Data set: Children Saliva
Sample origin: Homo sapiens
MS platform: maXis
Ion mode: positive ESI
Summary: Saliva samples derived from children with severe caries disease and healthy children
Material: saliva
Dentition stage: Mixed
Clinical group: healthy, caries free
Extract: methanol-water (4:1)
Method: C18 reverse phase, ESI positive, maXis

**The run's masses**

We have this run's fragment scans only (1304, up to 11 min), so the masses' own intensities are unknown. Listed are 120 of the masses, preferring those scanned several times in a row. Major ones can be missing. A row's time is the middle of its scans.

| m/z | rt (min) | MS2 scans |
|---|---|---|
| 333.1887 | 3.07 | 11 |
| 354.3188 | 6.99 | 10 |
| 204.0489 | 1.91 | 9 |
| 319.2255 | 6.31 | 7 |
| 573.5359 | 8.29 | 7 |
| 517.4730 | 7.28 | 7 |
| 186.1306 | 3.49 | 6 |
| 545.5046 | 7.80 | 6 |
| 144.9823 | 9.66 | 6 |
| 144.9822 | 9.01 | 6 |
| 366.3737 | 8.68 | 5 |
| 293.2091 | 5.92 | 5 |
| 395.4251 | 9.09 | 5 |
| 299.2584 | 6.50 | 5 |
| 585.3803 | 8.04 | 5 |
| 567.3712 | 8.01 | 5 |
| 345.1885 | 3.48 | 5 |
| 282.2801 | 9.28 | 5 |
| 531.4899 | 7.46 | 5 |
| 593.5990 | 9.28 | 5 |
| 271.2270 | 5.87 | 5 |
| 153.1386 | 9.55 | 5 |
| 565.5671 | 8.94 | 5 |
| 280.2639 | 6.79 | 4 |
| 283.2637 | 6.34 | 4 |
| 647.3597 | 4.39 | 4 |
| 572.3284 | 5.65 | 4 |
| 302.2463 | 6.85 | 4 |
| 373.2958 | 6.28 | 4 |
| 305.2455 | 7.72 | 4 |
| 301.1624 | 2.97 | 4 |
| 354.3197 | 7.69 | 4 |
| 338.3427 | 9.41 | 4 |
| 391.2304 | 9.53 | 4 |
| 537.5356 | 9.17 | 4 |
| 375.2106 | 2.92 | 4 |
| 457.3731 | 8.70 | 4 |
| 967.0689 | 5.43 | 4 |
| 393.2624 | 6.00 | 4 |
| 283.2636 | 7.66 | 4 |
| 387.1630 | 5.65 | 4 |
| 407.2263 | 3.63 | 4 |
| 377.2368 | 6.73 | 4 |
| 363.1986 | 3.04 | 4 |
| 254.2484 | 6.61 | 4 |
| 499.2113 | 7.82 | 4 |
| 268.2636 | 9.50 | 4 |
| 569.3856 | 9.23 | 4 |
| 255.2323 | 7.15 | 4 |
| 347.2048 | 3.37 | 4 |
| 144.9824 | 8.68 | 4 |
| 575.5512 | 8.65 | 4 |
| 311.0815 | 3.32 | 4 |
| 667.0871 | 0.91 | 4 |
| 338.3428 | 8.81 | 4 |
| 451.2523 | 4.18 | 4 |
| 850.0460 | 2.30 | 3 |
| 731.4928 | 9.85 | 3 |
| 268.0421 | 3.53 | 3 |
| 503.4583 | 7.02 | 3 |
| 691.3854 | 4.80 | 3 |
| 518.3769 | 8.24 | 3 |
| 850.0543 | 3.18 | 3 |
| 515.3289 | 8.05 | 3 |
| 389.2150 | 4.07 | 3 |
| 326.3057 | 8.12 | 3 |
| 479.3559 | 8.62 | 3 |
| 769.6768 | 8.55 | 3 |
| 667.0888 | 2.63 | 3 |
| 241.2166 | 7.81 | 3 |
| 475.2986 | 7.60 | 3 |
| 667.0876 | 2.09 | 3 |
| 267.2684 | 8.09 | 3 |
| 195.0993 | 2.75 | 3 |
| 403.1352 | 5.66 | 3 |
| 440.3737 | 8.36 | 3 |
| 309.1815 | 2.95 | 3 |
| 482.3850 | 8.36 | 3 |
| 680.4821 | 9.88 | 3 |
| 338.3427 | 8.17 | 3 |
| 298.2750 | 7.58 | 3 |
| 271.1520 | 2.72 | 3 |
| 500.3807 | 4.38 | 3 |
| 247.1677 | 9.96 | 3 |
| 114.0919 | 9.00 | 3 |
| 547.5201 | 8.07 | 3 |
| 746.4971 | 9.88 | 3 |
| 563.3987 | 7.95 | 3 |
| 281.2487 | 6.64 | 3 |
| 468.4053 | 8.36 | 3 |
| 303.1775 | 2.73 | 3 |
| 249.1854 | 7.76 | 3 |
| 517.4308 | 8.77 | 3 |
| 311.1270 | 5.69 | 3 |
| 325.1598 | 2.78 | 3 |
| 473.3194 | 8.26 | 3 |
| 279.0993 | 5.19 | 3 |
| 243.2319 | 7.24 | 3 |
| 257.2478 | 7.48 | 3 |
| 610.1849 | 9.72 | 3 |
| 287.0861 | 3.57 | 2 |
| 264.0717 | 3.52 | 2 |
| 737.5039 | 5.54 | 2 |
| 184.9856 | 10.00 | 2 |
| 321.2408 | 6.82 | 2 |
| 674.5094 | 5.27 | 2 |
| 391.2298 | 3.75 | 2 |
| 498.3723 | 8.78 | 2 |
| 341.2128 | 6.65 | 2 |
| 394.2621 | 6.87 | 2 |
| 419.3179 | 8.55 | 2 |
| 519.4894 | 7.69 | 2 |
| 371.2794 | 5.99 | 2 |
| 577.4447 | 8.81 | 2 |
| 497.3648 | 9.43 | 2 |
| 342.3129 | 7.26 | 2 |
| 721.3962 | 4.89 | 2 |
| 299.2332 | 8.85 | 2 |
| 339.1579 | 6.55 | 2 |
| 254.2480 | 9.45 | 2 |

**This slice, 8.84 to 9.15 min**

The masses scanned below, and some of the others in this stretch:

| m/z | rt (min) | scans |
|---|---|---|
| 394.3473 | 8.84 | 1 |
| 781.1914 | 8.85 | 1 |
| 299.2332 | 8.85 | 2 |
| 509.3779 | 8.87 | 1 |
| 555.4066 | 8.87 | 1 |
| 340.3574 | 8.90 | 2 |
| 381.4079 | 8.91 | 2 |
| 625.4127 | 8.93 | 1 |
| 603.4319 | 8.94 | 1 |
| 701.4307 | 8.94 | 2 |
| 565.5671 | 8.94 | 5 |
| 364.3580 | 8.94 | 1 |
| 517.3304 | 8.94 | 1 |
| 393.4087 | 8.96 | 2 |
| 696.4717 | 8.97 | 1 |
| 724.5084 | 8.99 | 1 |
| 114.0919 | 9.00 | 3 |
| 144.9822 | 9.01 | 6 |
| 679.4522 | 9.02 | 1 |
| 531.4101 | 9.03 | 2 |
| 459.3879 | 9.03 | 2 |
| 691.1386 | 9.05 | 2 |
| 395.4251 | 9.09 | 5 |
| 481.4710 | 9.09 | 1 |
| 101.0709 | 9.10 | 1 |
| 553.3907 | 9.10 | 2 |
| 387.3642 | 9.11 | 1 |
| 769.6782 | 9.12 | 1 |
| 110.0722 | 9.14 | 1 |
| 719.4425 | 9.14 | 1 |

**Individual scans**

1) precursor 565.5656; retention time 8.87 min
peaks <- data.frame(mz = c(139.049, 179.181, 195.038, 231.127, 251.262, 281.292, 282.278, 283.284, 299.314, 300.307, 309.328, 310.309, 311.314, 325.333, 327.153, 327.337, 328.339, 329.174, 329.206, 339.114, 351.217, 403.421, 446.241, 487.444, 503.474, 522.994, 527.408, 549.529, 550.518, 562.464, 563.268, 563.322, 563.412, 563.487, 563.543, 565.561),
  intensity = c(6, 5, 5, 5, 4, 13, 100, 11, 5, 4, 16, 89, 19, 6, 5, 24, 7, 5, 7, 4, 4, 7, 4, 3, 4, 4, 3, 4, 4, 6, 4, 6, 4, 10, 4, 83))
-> Candidate ion formulas, none certain: C36H73N2O2+ 0.19. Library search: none.

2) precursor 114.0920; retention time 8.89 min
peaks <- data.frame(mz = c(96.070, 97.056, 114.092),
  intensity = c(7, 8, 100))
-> Best ion formula, uncertain: C6H12NO+. May be an in-source fragment.

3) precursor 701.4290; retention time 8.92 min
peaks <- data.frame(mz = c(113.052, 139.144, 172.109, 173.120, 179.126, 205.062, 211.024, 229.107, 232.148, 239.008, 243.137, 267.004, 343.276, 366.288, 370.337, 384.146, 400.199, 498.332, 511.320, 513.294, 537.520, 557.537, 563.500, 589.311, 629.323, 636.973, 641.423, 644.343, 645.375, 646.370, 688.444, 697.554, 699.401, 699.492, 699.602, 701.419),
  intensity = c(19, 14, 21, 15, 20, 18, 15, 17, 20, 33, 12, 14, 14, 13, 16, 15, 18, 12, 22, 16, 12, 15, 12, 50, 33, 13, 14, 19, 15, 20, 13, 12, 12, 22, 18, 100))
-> Best ion formula, uncertain: C42H63NaO5P+. This ion alone may not settle the call.

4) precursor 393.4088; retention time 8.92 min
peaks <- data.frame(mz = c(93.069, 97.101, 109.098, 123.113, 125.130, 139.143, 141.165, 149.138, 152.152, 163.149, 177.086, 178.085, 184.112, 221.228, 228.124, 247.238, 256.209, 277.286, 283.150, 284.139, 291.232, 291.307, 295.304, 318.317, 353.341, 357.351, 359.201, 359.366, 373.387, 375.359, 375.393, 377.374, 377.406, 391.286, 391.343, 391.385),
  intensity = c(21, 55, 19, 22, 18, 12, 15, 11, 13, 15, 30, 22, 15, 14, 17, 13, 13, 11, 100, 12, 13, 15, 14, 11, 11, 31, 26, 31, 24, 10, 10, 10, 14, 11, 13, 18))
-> Small ions: 97.101 C7H13+. No formula scored well. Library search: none.

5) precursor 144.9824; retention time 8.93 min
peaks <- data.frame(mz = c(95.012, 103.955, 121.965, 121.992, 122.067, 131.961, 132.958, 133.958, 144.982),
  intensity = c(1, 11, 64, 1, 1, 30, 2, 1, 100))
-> Likely inorganic or metal-containing ion.

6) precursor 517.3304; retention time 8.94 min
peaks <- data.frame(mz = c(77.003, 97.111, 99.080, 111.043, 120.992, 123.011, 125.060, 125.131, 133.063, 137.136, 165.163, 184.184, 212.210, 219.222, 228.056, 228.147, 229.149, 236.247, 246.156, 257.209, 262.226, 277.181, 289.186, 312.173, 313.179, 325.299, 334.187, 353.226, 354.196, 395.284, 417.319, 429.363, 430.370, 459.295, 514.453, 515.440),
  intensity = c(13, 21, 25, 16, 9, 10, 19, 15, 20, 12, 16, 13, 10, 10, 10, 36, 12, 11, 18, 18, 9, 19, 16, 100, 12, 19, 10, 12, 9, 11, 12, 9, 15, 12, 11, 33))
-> Small ions: 165.163 C12H21+, 125.131 C9H17+, 125.060 C7H9O2+. No formula scored well. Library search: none.

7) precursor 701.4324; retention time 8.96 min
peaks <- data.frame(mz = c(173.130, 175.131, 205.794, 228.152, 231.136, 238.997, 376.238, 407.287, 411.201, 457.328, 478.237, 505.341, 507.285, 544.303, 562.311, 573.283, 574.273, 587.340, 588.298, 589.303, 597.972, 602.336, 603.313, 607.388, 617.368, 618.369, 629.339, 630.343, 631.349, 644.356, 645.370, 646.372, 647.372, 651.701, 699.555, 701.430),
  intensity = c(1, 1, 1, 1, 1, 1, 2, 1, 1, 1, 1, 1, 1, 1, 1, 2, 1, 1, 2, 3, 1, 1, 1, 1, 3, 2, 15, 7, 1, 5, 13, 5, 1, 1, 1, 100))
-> Best ion formula, uncertain: C42H63NaO5P+. This ion alone may not settle the call.
Annotated peaks: 701.430 = precursor; 645.370 = C38H55NaO5P+ loss of C4H8; 644.356 = C38H54NaO5P+•; 629.339 = C37H51NaO5P+ loss of C5H12; 589.303 = C34H47NaO5P+ loss of C8H16; 588.298 = C34H46NaO5P+•; 231.136 = C13H20NaO2+

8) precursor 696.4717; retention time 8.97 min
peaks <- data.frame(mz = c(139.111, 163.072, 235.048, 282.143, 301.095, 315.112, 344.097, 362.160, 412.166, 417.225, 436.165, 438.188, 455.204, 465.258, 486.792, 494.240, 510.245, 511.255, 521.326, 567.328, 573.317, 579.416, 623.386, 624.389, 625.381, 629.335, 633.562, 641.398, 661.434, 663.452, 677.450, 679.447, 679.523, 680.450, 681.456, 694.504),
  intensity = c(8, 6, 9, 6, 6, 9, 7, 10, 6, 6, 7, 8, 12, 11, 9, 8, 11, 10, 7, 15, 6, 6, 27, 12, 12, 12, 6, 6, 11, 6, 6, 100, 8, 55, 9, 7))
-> Mass differences fit NH3 to 679.447, H2O + NH3 to 661.434. No formula scored well. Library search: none.

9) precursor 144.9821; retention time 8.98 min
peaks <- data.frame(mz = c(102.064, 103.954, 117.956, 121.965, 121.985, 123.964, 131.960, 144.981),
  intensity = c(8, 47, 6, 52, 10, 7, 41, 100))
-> Likely inorganic or metal-containing ion.

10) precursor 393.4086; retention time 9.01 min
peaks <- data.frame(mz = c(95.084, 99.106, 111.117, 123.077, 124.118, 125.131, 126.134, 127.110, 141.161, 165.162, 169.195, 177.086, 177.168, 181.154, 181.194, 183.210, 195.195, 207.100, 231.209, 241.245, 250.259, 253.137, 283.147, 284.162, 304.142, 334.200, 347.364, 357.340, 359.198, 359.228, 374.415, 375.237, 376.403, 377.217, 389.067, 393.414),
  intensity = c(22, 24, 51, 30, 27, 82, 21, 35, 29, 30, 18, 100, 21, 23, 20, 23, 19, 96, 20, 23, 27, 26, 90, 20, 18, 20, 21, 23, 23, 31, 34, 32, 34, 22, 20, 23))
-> Mass differences fit C2H6O to 347.364. Small ions: 169.195 C12H25+, 111.117 C8H15+. No formula scored well. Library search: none.

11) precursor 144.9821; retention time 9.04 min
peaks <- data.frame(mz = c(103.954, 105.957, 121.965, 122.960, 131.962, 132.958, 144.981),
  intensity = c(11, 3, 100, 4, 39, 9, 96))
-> Likely inorganic or metal-containing ion.

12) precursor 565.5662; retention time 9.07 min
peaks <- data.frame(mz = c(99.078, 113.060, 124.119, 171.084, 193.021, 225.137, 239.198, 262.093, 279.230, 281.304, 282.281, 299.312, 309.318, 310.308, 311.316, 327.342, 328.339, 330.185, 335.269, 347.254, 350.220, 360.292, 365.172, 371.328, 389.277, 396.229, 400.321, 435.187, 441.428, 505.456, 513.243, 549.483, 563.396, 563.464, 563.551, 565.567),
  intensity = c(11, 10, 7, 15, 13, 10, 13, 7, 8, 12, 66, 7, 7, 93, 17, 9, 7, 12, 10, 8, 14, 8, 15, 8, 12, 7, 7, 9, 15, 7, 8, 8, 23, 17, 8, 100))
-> Best ion formula, uncertain: C36H73N2O2+.

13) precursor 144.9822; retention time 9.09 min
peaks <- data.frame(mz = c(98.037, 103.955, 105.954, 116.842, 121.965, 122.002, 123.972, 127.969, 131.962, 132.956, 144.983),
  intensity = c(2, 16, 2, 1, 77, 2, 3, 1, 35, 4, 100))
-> Likely inorganic or metal-containing ion.

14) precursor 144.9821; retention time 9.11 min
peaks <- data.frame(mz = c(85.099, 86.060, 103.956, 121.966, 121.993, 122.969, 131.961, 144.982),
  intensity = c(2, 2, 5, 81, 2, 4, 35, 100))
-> Likely inorganic or metal-containing ion.

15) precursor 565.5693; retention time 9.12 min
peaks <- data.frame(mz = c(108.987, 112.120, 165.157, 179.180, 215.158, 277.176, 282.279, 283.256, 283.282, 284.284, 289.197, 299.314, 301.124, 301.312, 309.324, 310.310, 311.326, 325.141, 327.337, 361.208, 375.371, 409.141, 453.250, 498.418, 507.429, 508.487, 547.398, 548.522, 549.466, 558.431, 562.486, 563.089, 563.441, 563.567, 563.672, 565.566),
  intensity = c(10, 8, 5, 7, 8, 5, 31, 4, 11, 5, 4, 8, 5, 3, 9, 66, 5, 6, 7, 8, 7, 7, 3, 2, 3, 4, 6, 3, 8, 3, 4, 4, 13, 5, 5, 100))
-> Best ion formula, uncertain: C36H73N2O2+.
Chance of each structure for C36H72N2O2 [M+H]+: N-[2-(hexadecanoylamino)ethyl]octadecanamide, CCCCCCCCCCCCCCCCCC(=O)NCCNC(=O)CCCCCCCCCCCCCCC 20%; N-[4-(hexadecanoylamino)butyl]hexadecanamide, CCCCCCCCCCCCCCCC(=O)NCCCCNC(=O)CCCCCCCCCCCCCCC 9%; not listed 71%
Annotated peaks: 565.566 = precursor; 327.337 = C20H43N2O+; 310.310 = C20H40NO+; 309.324 = C20H41N2+; 301.312 = C19H41O2+; 282.279 = C18H36NO+; 179.180 = C13H23+

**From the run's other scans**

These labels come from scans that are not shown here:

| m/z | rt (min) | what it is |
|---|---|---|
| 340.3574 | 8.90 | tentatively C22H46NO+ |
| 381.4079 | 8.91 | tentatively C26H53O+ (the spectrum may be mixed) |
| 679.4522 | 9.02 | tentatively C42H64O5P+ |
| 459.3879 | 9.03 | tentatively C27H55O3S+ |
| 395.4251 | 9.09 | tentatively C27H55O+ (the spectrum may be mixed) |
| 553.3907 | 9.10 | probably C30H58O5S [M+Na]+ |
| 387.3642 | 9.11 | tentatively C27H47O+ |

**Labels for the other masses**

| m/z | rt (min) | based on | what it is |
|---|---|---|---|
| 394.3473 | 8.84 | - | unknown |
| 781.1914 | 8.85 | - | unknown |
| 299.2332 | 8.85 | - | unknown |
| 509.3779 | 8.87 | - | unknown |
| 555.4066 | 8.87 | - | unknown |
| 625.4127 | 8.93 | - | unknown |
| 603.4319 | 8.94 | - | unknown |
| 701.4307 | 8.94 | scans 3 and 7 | tentatively C42H63NaO5P+ |
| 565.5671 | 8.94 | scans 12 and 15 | tentatively C36H73N2O2+ |
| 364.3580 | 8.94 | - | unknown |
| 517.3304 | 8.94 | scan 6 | unknown |
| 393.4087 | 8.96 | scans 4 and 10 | unknown |
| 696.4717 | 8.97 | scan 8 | unknown |
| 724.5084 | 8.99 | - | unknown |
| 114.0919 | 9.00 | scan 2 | tentatively C6H12NO+ |
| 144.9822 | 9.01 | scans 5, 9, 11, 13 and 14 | probably an inorganic or metal-containing ion |
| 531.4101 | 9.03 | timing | probably [M+H]+ of the molecule that gives 553.3907 (C30H58O5S) |
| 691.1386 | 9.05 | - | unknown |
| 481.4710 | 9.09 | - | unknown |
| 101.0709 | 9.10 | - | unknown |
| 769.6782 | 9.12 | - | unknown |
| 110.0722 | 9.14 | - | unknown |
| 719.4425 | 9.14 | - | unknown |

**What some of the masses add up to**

- At 9.10 min, 2 masses probably come from one molecule, C30H58O5S: 553.3907 [M+Na]+ and 531.4101 [M+H]+.